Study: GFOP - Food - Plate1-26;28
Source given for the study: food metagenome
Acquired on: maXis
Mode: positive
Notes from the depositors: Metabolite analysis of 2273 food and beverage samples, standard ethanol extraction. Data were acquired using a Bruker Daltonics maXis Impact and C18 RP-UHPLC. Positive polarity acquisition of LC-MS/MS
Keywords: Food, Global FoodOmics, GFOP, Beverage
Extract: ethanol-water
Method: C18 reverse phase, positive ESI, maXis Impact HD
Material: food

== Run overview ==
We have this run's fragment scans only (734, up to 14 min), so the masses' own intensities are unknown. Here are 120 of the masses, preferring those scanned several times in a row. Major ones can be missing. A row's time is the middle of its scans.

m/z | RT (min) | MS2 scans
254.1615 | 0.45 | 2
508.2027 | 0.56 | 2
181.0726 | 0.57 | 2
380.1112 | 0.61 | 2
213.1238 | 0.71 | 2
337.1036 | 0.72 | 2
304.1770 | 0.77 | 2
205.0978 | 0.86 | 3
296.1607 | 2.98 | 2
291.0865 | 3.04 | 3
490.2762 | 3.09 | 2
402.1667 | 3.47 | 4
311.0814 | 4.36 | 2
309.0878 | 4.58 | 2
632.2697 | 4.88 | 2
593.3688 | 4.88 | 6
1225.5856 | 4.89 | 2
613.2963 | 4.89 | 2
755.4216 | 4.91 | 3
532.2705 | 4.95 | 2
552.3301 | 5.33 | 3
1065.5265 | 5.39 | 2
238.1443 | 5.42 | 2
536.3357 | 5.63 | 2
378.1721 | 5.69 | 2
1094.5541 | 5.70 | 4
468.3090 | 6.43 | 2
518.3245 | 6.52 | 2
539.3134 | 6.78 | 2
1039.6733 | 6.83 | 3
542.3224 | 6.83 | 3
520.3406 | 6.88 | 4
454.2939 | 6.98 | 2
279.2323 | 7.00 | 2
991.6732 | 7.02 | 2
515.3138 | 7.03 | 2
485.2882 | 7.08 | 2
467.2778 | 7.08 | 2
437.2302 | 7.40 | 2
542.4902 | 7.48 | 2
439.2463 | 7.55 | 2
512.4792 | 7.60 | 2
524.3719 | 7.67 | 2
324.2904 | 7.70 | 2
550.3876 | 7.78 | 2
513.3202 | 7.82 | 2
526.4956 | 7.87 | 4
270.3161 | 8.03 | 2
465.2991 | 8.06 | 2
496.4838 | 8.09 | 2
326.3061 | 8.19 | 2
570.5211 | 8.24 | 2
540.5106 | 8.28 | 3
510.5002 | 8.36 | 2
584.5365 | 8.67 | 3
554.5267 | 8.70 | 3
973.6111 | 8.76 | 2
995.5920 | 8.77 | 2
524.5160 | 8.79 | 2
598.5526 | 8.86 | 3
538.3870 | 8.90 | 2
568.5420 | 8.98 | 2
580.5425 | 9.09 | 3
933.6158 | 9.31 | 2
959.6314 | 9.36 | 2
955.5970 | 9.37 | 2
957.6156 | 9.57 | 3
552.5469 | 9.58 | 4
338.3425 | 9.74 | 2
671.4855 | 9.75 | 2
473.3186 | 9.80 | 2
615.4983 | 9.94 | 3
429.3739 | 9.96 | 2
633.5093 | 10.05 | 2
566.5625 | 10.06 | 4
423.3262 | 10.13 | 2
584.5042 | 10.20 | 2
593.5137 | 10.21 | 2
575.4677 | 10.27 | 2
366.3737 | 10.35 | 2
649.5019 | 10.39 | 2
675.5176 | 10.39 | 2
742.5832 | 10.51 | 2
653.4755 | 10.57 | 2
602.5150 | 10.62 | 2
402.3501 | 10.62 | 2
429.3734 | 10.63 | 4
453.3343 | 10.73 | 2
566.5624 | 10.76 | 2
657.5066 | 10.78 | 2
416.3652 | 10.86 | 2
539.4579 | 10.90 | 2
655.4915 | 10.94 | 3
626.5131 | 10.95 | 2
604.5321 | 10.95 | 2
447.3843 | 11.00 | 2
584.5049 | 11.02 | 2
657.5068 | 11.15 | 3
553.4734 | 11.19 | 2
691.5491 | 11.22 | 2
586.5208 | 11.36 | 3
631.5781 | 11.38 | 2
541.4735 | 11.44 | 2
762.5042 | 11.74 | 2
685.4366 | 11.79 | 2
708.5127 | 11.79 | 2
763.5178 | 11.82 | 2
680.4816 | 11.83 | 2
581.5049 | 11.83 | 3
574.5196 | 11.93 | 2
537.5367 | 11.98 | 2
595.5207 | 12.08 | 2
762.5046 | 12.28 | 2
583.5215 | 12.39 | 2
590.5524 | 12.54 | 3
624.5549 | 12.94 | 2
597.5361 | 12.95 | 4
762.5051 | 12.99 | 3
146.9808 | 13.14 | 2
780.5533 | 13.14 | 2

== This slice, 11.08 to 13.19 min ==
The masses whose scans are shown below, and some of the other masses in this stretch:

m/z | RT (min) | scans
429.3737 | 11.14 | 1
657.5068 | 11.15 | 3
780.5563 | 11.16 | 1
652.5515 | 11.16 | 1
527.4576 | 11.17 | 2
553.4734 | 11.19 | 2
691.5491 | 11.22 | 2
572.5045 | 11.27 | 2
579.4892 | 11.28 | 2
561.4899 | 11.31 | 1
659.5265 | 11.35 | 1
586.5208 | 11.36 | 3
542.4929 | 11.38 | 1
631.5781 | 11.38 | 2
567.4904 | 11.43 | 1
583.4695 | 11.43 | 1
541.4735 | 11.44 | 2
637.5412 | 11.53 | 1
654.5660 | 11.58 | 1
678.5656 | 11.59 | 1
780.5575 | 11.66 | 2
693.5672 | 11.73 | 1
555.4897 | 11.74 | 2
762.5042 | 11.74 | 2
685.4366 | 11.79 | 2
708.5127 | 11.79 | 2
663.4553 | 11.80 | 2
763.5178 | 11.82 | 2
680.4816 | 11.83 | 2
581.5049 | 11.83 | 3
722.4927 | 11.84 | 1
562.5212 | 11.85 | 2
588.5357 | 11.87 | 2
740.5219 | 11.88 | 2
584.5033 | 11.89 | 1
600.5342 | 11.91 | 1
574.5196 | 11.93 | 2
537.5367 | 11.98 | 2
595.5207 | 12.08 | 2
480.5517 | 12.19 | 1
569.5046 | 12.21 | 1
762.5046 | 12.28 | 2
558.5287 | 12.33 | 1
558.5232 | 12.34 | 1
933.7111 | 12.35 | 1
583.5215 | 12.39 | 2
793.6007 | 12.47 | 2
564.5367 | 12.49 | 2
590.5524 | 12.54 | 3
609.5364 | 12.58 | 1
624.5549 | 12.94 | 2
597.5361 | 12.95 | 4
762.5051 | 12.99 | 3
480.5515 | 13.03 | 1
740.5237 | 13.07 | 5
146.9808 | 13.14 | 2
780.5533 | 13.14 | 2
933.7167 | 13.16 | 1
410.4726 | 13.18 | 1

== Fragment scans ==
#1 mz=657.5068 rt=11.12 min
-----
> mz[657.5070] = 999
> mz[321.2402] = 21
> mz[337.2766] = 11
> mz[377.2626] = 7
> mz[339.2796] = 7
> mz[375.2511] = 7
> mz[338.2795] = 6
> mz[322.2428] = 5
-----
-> Tentative composition C39H70NaO6+. A better scan would help confirm this.
Peak formulas, by exact mass:
  657.5070: precursor
  375.2511: C21H36NaO4+
  321.2402: C18H34NaO3+

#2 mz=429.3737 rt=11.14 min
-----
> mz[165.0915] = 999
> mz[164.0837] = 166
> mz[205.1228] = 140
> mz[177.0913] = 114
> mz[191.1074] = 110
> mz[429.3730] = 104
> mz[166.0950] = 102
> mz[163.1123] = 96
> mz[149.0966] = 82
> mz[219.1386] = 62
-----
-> C29H49O2+; most likely C29H48O2 as [M+H]+. No structure assigned. Likely class: Prenol lipids.
Peak formulas, by exact mass:
  429.3730: precursor
  219.1386: C14H19O2+
  205.1228: C13H17O2+
  191.1074: C12H15O2+
  177.0913: C11H13O2+
  165.0915: C10H13O2+
  164.0837: C10H12O2+•
  163.1123: C11H15O+
  149.0966: C10H13O+

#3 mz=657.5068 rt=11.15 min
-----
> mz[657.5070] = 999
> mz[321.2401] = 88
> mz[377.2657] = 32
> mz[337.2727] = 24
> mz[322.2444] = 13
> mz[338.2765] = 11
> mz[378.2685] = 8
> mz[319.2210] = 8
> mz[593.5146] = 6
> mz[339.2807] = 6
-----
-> Tentative composition C39H70NaO6+. A better scan would help confirm this.
Peak formulas, by exact mass:
  657.5070: precursor
  337.2727: C19H38NaO3+
  321.2401: C18H34NaO3+

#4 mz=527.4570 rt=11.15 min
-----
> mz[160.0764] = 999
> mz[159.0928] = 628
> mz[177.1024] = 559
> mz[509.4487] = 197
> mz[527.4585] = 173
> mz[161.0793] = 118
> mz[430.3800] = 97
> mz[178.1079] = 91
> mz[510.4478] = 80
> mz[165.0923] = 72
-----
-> [M+H]+ of C34H58N2O2; probably N-lignoceroyl-5-hydroxytryptamide, CCCCCCCCCCCCCCCCCCCCCCCC(=O)NCCc1c[nH]c2ccc(O)cc12 or a near isomer. Likely class: Indoles and derivatives.
Peak formulas, by exact mass:
  527.4585: precursor
  509.4487: C34H57N2O+ (H2O lost)
  177.1024: C10H13N2O+
  165.0923: C10H13O2+
  160.0764: C10H10NO+
  159.0928: C10H11N2+

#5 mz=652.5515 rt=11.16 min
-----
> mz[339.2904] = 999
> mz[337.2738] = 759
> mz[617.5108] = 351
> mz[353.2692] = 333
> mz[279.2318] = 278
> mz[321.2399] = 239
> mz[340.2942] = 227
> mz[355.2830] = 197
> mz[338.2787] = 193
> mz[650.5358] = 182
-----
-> Tentative composition C39H74NO6+. This ion alone may not settle the call.
Peak formulas, by exact mass:
  353.2692: C21H37O4+
  339.2904: C21H39O3+
  337.2738: C21H37O3+
  279.2318: C18H31O2+

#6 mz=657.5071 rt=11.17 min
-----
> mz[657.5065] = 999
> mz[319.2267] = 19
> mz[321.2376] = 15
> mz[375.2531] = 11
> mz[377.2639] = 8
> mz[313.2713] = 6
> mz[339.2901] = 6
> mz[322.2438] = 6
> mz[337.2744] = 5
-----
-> C39H70NaO6+; most likely C39H70O6 as [M+Na]+. No structure assigned.
Peak formulas, by exact mass:
  657.5065: precursor
  339.2901: C21H39O3+
  337.2744: C21H37O3+

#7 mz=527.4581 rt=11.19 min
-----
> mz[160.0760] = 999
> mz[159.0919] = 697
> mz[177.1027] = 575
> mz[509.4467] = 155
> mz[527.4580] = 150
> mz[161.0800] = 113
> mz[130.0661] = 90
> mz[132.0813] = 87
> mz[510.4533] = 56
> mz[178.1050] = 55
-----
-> [M+H]+ of C34H58N2O2; probably N-lignoceroyl-5-hydroxytryptamide, CCCCCCCCCCCCCCCCCCCCCCCC(=O)NCCc1c[nH]c2ccc(O)cc12 or a near isomer. Likely class: Indoles and derivatives.
Peak formulas, by exact mass:
  527.4580: precursor
  509.4467: C34H57N2O+ (H2O lost)
  177.1027: C10H13N2O+
  160.0760: C10H10NO+
  159.0919: C10H11N2+
  132.0813: C9H10N+
  130.0661: C9H8N+

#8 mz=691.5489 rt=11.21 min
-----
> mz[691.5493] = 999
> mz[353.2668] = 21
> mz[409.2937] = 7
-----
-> Tentative composition C40H76NaO7+.
Peak formulas, by exact mass:
  691.5493: precursor
  409.2937: C22H42NaO5+
  353.2668: C19H38NaO4+

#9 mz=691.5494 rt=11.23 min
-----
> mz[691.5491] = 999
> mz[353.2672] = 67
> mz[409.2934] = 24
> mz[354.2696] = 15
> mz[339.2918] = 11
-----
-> Tentative composition C40H76NaO7+.
Peak formulas, by exact mass:
  691.5491: precursor
  409.2934: C22H42NaO5+
  353.2672: C19H38NaO4+
  339.2918: C21H39O3+

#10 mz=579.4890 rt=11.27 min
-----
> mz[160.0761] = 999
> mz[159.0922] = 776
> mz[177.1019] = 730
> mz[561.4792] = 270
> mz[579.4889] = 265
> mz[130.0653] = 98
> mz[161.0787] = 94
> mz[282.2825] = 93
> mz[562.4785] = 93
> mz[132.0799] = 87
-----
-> Neutral losses: H2O to 561.4792. By mass alone: 159.0922 C10H11N2+, 130.0653 C9H8N+.

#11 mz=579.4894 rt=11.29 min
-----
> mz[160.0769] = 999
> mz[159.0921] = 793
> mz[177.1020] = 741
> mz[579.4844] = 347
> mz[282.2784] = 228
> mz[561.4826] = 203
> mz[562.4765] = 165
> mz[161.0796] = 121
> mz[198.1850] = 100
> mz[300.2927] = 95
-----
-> By mass alone: 159.0921 C10H11N2+.

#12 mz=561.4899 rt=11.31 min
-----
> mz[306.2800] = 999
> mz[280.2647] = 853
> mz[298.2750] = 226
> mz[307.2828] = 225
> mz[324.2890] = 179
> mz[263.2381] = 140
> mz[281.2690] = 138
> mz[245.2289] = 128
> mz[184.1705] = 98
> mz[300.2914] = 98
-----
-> Tentative composition C36H65O4+. A better scan would help confirm this. Much of the strong signal is not assigned to this ion.

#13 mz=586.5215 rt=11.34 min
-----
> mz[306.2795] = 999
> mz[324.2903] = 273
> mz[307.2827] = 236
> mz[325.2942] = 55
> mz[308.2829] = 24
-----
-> C38H68NO3+; most likely C38H67NO3 as [M+H]+. No structure assigned. Likely class: Fatty Acyls.
Chance of each structure for C38H67NO3 [M+H]+:
  CCCCCC=CCC=CCCCCCCCC(=O)NCCOC(=O)CCCCCCCC=CCC=CCCCCC (in silico) (0.17)
  CCCCCC=CCC=CCCCCCCCC(=O)N(CCO)C(=O)CCCCCCCC=CCC=CCCCCC (0.14)
  none of these (0.69)
Peak formulas, by exact mass:
  324.2903: C20H38NO2+
  306.2795: C20H36NO+

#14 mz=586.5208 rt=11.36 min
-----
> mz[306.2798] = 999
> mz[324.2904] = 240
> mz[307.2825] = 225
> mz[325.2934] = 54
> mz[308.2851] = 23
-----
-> C38H68NO3+; most likely C38H67NO3 as [M+H]+. No structure assigned. Likely class: Fatty Acyls.
Chance of each structure for C38H67NO3 [M+H]+:
  CCCCCC=CCC=CCCCCCCCC(=O)NCCOC(=O)CCCCCCCC=CCC=CCCCCC (in silico) (0.17)
  CCCCCC=CCC=CCCCCCCCC(=O)N(CCO)C(=O)CCCCCCCC=CCC=CCCCCC (0.14)
  none of these (0.69)
Peak formulas, by exact mass:
  324.2904: C20H38NO2+
  306.2798: C20H36NO+

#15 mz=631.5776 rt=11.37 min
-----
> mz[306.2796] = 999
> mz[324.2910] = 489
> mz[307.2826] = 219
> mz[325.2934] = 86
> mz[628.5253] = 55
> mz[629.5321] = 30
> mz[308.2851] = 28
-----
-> Candidate ion formulas, none certain: C40H75N2O3+ 0.53. The first would be C40H74N2O3 as [M+H]+. Assuming C40H75N2O3+: fragments: 324.2910 C20H38NO2+, 306.2796 C20H36NO+.

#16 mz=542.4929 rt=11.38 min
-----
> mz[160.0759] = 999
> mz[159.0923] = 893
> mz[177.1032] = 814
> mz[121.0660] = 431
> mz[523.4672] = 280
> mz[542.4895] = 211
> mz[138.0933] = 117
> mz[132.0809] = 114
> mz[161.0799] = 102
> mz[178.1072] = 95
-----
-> Tentative composition C36H64NO2+. A better scan would help confirm this. Much of the strong signal is not assigned to this ion.

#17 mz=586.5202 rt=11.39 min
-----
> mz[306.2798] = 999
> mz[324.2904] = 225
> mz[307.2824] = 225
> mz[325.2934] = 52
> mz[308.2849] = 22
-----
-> C38H68NO3+; most likely C38H67NO3 as [M+H]+. No structure assigned.
Chance of each structure for C38H67NO3 [M+H]+:
  CCCCCC=CCC=CCCCCCCCC(=O)NCCOC(=O)CCCCCCCC=CCC=CCCCCC (in silico) (0.17)
  CCCCCC=CCC=CCCCCCCCC(=O)N(CCO)C(=O)CCCCCCCC=CCC=CCCCCC (0.14)
  none of these (0.69)
Peak formulas, by exact mass:
  324.2904: C20H38NO2+
  306.2798: C20H36NO+

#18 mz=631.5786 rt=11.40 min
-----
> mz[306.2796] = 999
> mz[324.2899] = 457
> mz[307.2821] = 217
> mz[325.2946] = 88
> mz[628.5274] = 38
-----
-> Candidate ion formulas, none certain: C40H75N2O3+ 0.62. The first would be C40H74N2O3 as [M+H]+. Assuming C40H75N2O3+: fragment formulas: 324.2899 C20H38NO2+, 306.2796 C20H36NO+.

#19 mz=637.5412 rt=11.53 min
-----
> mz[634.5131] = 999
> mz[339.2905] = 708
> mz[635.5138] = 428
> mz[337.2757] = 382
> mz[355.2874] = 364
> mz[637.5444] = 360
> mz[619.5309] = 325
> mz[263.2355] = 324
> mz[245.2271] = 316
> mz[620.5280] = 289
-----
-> Tentative composition C39H73O6+. This ion alone may not settle the call.

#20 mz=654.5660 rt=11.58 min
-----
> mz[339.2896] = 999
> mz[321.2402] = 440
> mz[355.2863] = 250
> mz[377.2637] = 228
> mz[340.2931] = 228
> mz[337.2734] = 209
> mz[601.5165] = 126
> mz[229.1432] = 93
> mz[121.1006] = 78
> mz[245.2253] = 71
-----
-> Tentative composition C39H76NO6+. This ion alone may not settle the call.
Peak formulas, by exact mass:
  355.2863: C21H39O4+
  339.2896: C21H39O3+

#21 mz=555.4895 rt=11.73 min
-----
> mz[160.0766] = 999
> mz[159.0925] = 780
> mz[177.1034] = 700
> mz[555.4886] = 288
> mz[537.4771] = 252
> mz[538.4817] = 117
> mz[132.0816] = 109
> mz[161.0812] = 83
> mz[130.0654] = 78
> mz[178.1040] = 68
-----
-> [M+H]+ of C36H62N2O2; probably N-[2-(5-hydroxy-1H-indol-3-yl)ethyl]hexacosanamide, CCCCCCCCCCCCCCCCCCCCCCCCCC(=O)NCCc1c[nH]c2ccc(O)cc12 or a near isomer. Likely class: Indoles and derivatives.
Peak formulas, by exact mass:
  555.4886: precursor
  177.1034: C10H13N2O+
  160.0766: C10H10NO+
  159.0925: C10H11N2+
  132.0816: C9H10N+
  130.0654: C9H8N+

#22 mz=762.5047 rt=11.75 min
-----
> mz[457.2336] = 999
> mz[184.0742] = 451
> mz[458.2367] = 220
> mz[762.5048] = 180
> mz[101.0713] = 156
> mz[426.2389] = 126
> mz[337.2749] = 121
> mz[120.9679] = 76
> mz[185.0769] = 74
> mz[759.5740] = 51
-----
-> C41H74NNaO8P+; most likely C41H74NO8P as [M+Na]+. No structure assigned. Likely class: Glycerophospholipids.
Peak formulas, by exact mass:
  762.5048: precursor
  457.2336: C21H39NaO7P+
  426.2389: C20H38NNaO5P+
  337.2749: C21H37O3+

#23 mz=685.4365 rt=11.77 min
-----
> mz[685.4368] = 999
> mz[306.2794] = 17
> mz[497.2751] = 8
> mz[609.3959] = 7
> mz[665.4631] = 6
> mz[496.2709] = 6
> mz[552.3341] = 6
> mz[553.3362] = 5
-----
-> Tentative composition C42H63NaO4P+. This ion alone may not settle the call.

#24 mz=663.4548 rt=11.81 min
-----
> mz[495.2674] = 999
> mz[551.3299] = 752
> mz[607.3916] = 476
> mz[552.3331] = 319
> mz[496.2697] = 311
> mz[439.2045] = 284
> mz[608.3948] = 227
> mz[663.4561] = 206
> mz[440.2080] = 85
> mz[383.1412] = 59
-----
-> [M+H]+ of Tris(2,4-di-tert-butylphenyl)phosphate (C42H63O4P); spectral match. CC(C)(C)c1ccc(OP(=O)(Oc2ccc(C(C)(C)C)cc2C(C)(C)C)Oc2ccc(C(C)(C)C)cc2C(C)(C)C)c(C(C)(C)C)c1. Class: Organic acids and derivatives / Organic phosphoric acids and derivatives.
Peak formulas, by exact mass:
  663.4561: precursor
  607.3916: C38H56O4P+ (C4H8 lost)
  551.3299: C34H48O4P+
  495.2674: C30H40O4P+
  439.2045: C26H32O4P+
  383.1412: C22H24O4P+

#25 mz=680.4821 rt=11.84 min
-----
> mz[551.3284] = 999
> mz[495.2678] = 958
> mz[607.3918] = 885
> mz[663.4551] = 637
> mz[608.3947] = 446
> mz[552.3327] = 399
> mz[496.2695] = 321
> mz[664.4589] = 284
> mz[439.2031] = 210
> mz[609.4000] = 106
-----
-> Appears at about the same time as scan 24, and the two masses fit one molecule, C42H63O4P, as [M+H]+ there and [M+NH4]+ here. [M+NH4]+ of C42H63O4P, probably Tris(2,4-di-tert-butylphenyl)phosphate, CC(C)(C)c1ccc(OP(=O)(Oc2ccc(C(C)(C)C)cc2C(C)(C)C)Oc2ccc(C(C)(C)C)cc2C(C)(C)C)c(C(C)(C)C)c1. Likely class: Organic phosphoric acids and derivatives.
Chance of each structure for C42H63O4P [M+NH4]+:
  Tris(2,4-di-tert-butylphenyl)phosphate, CC(C)(C)c1ccc(OP(=O)(Oc2ccc(C(C)(C)C)cc2C(C)(C)C)Oc2ccc(C(C)(C)C)cc2C(C)(C)C)c(C(C)(C)C)c1 (0.80)
  none of these (0.20)
Peak formulas, by exact mass:
  663.4551: C42H64O4P+ (NH3 lost)
  607.3918: C38H56O4P+ (C4H11N lost)
  551.3284: C34H48O4P+
  495.2678: C30H40O4P+
  439.2031: C26H32O4P+

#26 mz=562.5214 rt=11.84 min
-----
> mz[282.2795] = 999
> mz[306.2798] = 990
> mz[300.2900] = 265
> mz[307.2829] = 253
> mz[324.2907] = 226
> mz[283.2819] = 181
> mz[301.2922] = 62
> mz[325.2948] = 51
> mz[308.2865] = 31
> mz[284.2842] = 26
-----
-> C36H68NO3+; most likely C36H67NO3 as [M+H]+. No structure assigned.
Chance of each structure for C36H67NO3 [M+H]+:
  CCCCCC=CCC=CCCCCCCCC(=O)NCCOC(=O)CCCCCCCCCCCCCCC (in silico) (0.15)
  2-(hexadecanoylamino)ethyl (9Z,12Z)-octadeca-9,12-dienoate, CCCCCC=CCC=CCCCCCCCC(=O)OCCNC(=O)CCCCCCCCCCCCCCC (0.03)
  none of these (0.82)
Peak formulas, by exact mass:
  324.2907: C20H38NO2+
  306.2798: C20H36NO+
  300.2900: C18H38NO2+
  282.2795: C18H36NO+

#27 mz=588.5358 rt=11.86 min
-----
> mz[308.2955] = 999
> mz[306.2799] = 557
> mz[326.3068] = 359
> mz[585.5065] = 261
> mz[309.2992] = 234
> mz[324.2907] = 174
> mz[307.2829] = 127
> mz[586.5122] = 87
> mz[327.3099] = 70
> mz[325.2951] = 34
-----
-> C38H70NO3+; most likely C38H69NO3 as [M+H]+. No structure assigned. Likely class: Fatty Acyls.
Chance of each structure for C38H69NO3 [M+H]+:
  CCCCCC=CCC=CCCCCCCCC(=O)NCCOC(=O)CCCCCCCC=CCCCCCCCC (in silico) (0.19)
  none of these (0.81)
Peak formulas, by exact mass:
  326.3068: C20H40NO2+
  324.2907: C20H38NO2+
  308.2955: C20H38NO+
  306.2799: C20H36NO+

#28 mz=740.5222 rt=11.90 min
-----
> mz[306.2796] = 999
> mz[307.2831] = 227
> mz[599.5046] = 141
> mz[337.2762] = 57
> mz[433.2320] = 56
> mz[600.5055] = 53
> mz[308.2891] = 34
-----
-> [M+H]+ of C41H74NO8P; a weak lead is LNAPE 18:2/N-18:2, CCCCCC=CCC=CCCCCCCCC(=O)NCCOP(=O)(O)OCC(O)COC(=O)CCCCCCCC=CCC=CCCCCC or something close to it. Likely class: Glycerophospholipids.
Peak formulas, by exact mass:
  599.5046: C39H67O4+
  337.2762: C21H37O3+
  306.2796: C20H36NO+

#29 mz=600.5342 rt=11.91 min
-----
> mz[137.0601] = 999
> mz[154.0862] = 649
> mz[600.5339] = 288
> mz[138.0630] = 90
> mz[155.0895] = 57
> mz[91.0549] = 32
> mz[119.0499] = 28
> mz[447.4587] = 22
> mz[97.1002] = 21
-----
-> Ion formula C39H70NO3+; adduct and structure open. Likely class: Phenols.
Peak formulas, by exact mass:
  600.5339: precursor
  154.0862: C8H12NO2+
  137.0601: C8H9O2+

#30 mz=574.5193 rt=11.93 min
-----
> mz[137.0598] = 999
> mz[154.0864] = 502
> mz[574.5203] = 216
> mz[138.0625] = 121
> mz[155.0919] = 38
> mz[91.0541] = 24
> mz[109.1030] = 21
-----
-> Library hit: CCCCCCCCCCCCCCCCCCCCCCCCCCCCC(=O)NCCc1ccc(O)c(O)c1; C37H67NO3; [M+H]+. The spectrum does not place double bonds or branches.
Peak formulas, by exact mass:
  574.5203: precursor
  154.0864: C8H12NO2+
  137.0598: C8H9O2+
  91.0541: C7H7+

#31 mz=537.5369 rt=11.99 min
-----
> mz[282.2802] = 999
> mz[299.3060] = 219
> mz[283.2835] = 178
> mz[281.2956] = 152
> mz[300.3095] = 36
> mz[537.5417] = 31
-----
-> [M+H]+ of C34H68N2O2; a weak lead is N-[2-(hexadecanoylamino)ethyl]hexadecanamide, CCCCCCCCCCCCCCCC(=O)NCCNC(=O)CCCCCCCCCCCCCCC or something close to it. Likely class: Fatty Acyls.
Peak formulas, by exact mass:
  537.5417: precursor
  299.3060: C18H39N2O+
  282.2802: C18H36NO+
  281.2956: C18H37N2+

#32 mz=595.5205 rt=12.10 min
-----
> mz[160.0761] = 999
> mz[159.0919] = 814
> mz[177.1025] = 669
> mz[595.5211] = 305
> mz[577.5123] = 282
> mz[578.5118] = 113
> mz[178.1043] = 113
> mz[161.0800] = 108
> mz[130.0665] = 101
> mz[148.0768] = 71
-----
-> C39H67N2O2+; most likely C39H66N2O2 as [M+H]+. No structure assigned. Likely class: Indoles and derivatives.
Peak formulas, by exact mass:
  595.5211: precursor
  577.5123: C39H65N2O+ (H2O lost)
  177.1025: C10H13N2O+
  160.0761: C10H10NO+
  159.0919: C10H11N2+
  148.0768: C9H10NO+
  130.0665: C9H8N+

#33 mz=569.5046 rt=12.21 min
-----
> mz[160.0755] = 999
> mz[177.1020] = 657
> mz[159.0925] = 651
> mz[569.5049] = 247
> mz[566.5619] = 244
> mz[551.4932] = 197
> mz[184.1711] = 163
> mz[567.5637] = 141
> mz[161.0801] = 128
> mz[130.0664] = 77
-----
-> C37H65N2O2+; most likely C37H64N2O2 as [M+H]+. No structure assigned. Likely class: Indoles and derivatives.
Chance of each structure for C37H64N2O2 [M+H]+:
  CCCCCCCCCCCCCCCCCCCCCCCCCCC(=O)NCCc1c[nH]c2ccc(O)cc12 (in silico) (0.19)
  none of these (0.81)
Peak formulas, by exact mass:
  569.5049: precursor
  184.1711: C11H22NO+
  177.1020: C10H13N2O+
  160.0755: C10H10NO+
  159.0925: C10H11N2+
  130.0664: C9H8N+

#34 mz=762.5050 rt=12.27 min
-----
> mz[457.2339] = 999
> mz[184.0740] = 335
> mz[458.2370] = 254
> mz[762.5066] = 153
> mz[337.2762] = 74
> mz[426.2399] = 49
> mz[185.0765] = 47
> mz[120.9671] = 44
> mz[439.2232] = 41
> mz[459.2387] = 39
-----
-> C41H74NNaO8P+; most likely C41H74NO8P as [M+Na]+. No structure assigned. Likely class: Glycerophospholipids.
Peak formulas, by exact mass:
  762.5066: precursor
  457.2339: C21H39NaO7P+
  439.2232: C21H37NaO6P+
  426.2399: C20H38NNaO5P+
  337.2762: C21H37O3+

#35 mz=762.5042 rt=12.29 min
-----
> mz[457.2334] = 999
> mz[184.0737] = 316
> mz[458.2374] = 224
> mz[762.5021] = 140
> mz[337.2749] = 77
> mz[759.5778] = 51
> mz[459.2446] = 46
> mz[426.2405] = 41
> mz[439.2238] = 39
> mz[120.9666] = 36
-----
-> C41H74NNaO8P+; most likely C41H74NO8P as [M+Na]+. No structure assigned. Likely class: Glycerophospholipids.
Peak formulas, by exact mass:
  762.5021: precursor
  457.2334: C21H39NaO7P+
  337.2749: C21H37O3+

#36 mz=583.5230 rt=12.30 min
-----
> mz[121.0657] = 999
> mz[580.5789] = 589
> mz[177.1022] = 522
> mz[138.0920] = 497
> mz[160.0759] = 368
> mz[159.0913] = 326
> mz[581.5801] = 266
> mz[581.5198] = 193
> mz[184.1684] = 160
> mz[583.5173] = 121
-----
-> [M+H]+ of C38H66N2O2; a weak lead is CCCCCCCCCCCCCCCCCCCCCCCCCCCC(=O)NCCc1c[nH]c2ccc(O)cc12 or something close to it. Likely class: Indoles and derivatives. A better scan would help confirm this.
Peak formulas, by exact mass:
  583.5173: precursor
  177.1022: C10H13N2O+
  160.0759: C10H10NO+
  159.0913: C10H11N2+
  138.0920: C8H12NO+
  121.0657: C8H9O+

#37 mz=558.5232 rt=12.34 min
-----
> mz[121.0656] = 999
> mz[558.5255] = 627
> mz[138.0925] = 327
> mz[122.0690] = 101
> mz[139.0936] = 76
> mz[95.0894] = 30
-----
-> Ion formula C37H68NO2+; adduct and structure open. Likely class: Phenols.
Peak formulas, by exact mass:
  558.5255: precursor
  138.0925: C8H12NO+
  121.0656: C8H9O+

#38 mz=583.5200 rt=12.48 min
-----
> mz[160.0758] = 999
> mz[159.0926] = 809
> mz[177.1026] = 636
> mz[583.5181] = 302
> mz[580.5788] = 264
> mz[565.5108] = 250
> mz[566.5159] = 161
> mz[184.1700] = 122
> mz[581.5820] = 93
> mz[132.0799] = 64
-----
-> [M+H]+ of C38H66N2O2; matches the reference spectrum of CCCCCCCCCCCCCCCCCCCCCCCCCCCC(=O)NCCc1c[nH]c2ccc(O)cc12. Chain isomers are possible.
Peak formulas, by exact mass:
  583.5181: precursor
  565.5108: C38H65N2O+ (H2O lost)
  177.1026: C10H13N2O+
  160.0758: C10H10NO+
  159.0926: C10H11N2+

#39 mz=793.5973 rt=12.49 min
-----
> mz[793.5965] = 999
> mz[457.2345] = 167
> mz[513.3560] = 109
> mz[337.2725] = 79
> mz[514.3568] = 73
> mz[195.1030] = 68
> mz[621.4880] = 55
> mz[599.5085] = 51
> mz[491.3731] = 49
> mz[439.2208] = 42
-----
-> Tentative composition C48H82NaO7+. A better scan would help confirm this.
Peak formulas, by exact mass:
  793.5965: precursor
  513.3560: C30H50NaO5+
  337.2725: C19H38NaO3+
  195.1030: C11H15O3+

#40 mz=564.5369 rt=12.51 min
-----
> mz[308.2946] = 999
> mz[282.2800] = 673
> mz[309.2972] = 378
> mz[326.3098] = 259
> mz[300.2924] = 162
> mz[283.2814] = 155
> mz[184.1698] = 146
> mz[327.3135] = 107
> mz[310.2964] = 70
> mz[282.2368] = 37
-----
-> C36H70NO3+; most likely C36H69NO3 as [M+H]+. No structure assigned.
Chance of each structure for C36H69NO3 [M+H]+:
  N-hexadecanoyl-N-(2-hydroxyethyl)octadec-9-enamide, CCCCCCCCC=CCCCCCCCC(=O)N(CCO)C(=O)CCCCCCCCCCCCCCC (0.19)
  CCCCCCCCC=CCCCCCCCC(=O)NCCOC(=O)CCCCCCCCCCCCCCC (in silico) (0.10)
  CCCCCCCCC=CCCCCCCCC(=O)OCCNC(=O)CCCCCCCCCCCCCCC (in silico) (0.07)
  none of these (0.64)
Peak formulas, by exact mass:
  308.2946: C20H38NO+
  282.2800: C18H36NO+
  184.1698: C11H22NO+

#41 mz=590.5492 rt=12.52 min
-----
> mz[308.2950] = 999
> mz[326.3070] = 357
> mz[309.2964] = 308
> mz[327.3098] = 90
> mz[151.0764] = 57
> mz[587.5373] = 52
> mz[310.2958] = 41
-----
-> [M+H]+ of C38H71NO3; a weak lead is 2-[(9Z)-octadecenoylamino]ethyl (9Z)-octadecenoate, CCCCCCCCC=CCCCCCCCC(=O)NCCOC(=O)CCCCCCCC=CCCCCCCCC or something close to it. Likely class: Fatty Acyls.
Peak formulas, by exact mass:
  326.3070: C20H40NO2+
  308.2950: C20H38NO+
  151.0764: C9H11O2+

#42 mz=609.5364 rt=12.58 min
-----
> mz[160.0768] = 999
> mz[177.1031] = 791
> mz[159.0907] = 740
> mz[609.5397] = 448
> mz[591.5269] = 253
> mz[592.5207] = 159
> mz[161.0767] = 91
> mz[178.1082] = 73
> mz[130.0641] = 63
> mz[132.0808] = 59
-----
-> C40H69N2O2+; most likely C40H68N2O2 as [M+H]+. No structure assigned. Likely class: Indoles and derivatives.
Peak formulas, by exact mass:
  609.5397: precursor
  591.5269: C40H67N2O+ (H2O lost)
  177.1031: C10H13N2O+
  160.0768: C10H10NO+
  132.0808: C9H10N+

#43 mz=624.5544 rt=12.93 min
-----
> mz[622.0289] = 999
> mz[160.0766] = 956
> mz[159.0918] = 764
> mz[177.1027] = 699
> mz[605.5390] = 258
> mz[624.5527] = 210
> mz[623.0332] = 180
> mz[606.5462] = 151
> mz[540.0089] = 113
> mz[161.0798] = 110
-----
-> Neutral losses: H2O to 606.5462. By mass alone: 159.0918 C10H11N2+.

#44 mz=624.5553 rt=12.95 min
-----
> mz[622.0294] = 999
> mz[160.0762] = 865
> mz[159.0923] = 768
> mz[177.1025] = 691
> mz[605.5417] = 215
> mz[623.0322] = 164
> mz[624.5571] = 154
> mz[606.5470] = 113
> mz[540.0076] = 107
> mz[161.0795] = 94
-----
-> Neutral losses: H2O to 606.5470. By mass alone: 159.0923 C10H11N2+.

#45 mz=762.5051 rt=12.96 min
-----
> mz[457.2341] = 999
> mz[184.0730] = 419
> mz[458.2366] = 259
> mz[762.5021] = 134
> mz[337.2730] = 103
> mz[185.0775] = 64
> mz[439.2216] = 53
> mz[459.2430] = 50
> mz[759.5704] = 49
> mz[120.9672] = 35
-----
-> C41H74NNaO8P+; most likely C41H74NO8P as [M+Na]+. No structure assigned.
Peak formulas, by exact mass:
  762.5021: precursor
  457.2341: C21H39NaO7P+
  337.2730: C19H38NaO3+

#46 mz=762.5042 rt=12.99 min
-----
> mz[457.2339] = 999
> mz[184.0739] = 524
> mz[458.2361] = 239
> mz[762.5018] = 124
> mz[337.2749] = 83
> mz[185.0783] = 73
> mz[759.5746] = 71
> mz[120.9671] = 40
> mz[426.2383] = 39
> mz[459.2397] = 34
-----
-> Ion formula C41H74NNaO8P+; adduct and structure open. Likely class: Glycerophospholipids.
Peak formulas, by exact mass:
  762.5018: precursor
  457.2339: C21H39NaO7P+
  337.2749: C21H37O3+

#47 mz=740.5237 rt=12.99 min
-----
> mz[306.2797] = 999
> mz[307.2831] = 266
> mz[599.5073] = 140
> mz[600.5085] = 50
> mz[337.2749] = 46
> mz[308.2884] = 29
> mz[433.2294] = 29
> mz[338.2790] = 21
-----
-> [M+H]+ of C41H74NO8P; a weak lead is LNAPE 18:2/N-18:2, CCCCCC=CCC=CCCCCCCCC(=O)NCCOP(=O)(O)OCC(O)COC(=O)CCCCCCCC=CCC=CCCCCC or something close to it. Likely class: Glycerophospholipids.
Peak formulas, by exact mass:
  599.5073: C39H67O4+
  337.2749: C21H37O3+
  306.2797: C20H36NO+

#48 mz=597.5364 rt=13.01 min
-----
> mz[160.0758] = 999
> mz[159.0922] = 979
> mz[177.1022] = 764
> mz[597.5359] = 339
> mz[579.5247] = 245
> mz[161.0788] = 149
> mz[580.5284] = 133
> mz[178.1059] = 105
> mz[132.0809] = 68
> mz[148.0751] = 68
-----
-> C39H69N2O2+; most likely C39H68N2O2 as [M+H]+. No structure assigned. Likely class: Indoles and derivatives.
Chance of each structure for C39H68N2O2 [M+H]+:
  CCCCCCCCCCCCCCCCCCCCCCCCCCCCC(=O)NCCc1c[nH]c2ccc(O)cc12 (in silico) (0.21)
  none of these (0.79)
Peak formulas, by exact mass:
  597.5359: precursor
  579.5247: C39H67N2O+ (H2O lost)
  177.1022: C10H13N2O+
  160.0758: C10H10NO+
  159.0922: C10H11N2+
  132.0809: C9H10N+

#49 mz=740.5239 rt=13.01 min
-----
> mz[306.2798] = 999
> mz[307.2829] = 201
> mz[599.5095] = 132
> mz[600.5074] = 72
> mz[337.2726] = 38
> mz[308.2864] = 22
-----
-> [M+H]+ of C41H74NO8P; a weak lead is LNAPE 18:2/N-18:2, CCCCCC=CCC=CCCCCCCCC(=O)NCCOP(=O)(O)OCC(O)COC(=O)CCCCCCCC=CCC=CCCCCC or something close to it.
Peak formulas, by exact mass:
  306.2798: C20H36NO+

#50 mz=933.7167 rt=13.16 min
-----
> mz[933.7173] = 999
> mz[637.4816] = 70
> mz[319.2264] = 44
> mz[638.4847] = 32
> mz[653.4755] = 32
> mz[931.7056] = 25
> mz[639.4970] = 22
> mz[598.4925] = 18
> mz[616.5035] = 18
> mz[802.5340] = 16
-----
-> No annotation.

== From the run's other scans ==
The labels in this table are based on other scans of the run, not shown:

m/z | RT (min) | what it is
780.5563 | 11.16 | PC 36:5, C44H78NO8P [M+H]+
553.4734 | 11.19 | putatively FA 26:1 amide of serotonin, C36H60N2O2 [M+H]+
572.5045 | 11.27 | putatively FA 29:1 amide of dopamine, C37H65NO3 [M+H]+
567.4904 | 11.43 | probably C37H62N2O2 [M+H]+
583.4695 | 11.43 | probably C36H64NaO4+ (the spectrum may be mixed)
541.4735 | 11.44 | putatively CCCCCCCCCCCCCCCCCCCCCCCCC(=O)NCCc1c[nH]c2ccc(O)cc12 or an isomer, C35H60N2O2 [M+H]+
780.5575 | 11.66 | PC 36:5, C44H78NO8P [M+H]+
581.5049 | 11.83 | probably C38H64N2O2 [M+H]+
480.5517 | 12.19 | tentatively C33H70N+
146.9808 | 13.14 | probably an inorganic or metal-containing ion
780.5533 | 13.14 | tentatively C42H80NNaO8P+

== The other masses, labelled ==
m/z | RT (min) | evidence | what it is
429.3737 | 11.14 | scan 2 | probably C29H48O2 [M+H]+
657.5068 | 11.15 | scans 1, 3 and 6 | probably C39H70O6 [M+Na]+
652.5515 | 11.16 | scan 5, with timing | probably [M+NH4]+ of the molecule that gives 657.5068 (C39H70O6)
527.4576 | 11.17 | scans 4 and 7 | likely N-lignoceroyl-5-hydroxytryptamide or an isomer, C34H58N2O2 [M+H]+
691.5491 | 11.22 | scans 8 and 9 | tentatively C40H76NaO7+
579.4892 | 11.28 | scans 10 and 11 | unknown
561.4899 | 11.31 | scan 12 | tentatively C36H65O4+ (the spectrum may be mixed)
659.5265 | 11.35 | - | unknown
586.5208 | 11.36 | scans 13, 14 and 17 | probably C38H67NO3 [M+H]+
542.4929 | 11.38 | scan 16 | tentatively C36H64NO2+ (the spectrum may be mixed)
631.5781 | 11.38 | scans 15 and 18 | unknown
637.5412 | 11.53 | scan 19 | tentatively C39H73O6+
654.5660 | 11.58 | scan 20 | tentatively C39H76NO6+
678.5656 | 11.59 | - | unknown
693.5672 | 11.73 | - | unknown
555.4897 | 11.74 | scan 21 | likely N-[2-(5-hydroxy-1H-indol-3-yl)ethyl]hexacosanamide or an isomer, C36H62N2O2 [M+H]+
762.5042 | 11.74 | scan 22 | probably C41H74NO8P [M+Na]+
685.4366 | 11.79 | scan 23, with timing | probably [M+Na]+ of the molecule that gives 663.4553 (putatively Tris(2,4-di-tert-butylphenyl)phosphate), usually a lab contaminant
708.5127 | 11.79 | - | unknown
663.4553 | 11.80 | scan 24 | putatively Tris(2,4-di-tert-butylphenyl)phosphate, C42H63O4P [M+H]+, usually a lab contaminant
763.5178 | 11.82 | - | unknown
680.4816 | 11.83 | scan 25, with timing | probably [M+NH4]+ of the molecule that gives 663.4553 (putatively Tris(2,4-di-tert-butylphenyl)phosphate), usually a lab contaminant
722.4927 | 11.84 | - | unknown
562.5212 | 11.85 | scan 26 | probably C36H67NO3 [M+H]+
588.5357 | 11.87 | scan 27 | probably C38H69NO3 [M+H]+
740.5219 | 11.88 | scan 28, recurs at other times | tentatively LNAPE 18:2/N-18:2 or an isomer, C41H74NO8P [M+H]+ (perhaps background, or a peak's tail)
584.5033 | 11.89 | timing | probably [M+Na]+ of the molecule that gives 562.5212 (C36H67NO3)
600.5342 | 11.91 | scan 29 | C39H70NO3+
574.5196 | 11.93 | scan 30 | putatively CCCCCCCCCCCCCCCCCCCCCCCCCCCCC(=O)NCCc1ccc(O)c(O)c1 or an isomer, C37H67NO3 [M+H]+
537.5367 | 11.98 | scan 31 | tentatively N-[2-(hexadecanoylamino)ethyl]hexadecanamide or an isomer, C34H68N2O2 [M+H]+, usually a lab contaminant
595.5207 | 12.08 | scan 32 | probably C39H66N2O2 [M+H]+
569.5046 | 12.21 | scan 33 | probably C37H64N2O2 [M+H]+
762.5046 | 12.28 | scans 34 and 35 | probably C41H74NO8P [M+Na]+
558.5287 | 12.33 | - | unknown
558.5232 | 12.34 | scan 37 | C37H68NO2+
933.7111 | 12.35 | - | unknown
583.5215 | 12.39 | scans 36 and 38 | putatively CCCCCCCCCCCCCCCCCCCCCCCCCCCC(=O)NCCc1c[nH]c2ccc(O)cc12 or an isomer, C38H66N2O2 [M+H]+
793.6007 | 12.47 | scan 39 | tentatively C48H82NaO7+
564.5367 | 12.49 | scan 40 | probably C36H69NO3 [M+H]+
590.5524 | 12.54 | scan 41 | tentatively 2-[(9Z)-octadecenoylamino]ethyl (9Z)-octadecenoate or an isomer, C38H71NO3 [M+H]+
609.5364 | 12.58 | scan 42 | probably C40H68N2O2 [M+H]+
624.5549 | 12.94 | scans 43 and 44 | unknown
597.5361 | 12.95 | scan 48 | probably C39H68N2O2 [M+H]+
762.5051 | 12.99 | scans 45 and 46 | probably C41H74NO8P [M+Na]+
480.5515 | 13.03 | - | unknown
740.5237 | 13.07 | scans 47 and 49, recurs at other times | tentatively LNAPE 18:2/N-18:2 or an isomer, C41H74NO8P [M+H]+ (perhaps background, or a peak's tail)
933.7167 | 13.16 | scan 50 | unknown
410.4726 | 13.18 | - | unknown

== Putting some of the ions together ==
- At 11.15 min, 2 masses probably come from one molecule, C39H70O6: 657.5068 [M+Na]+ and 652.5515 [M+NH4]+.
- At 11.80 min, 3 masses probably come from one molecule, putatively Tris(2,4-di-tert-butylphenyl)phosphate (C42H63O4P), usually a lab contaminant: 663.4553 [M+H]+, 685.4366 [M+Na]+ and 680.4816 [M+NH4]+.
- At 11.85 min, 2 masses probably come from one molecule, C36H67NO3: 562.5212 [M+H]+ and 584.5033 [M+Na]+.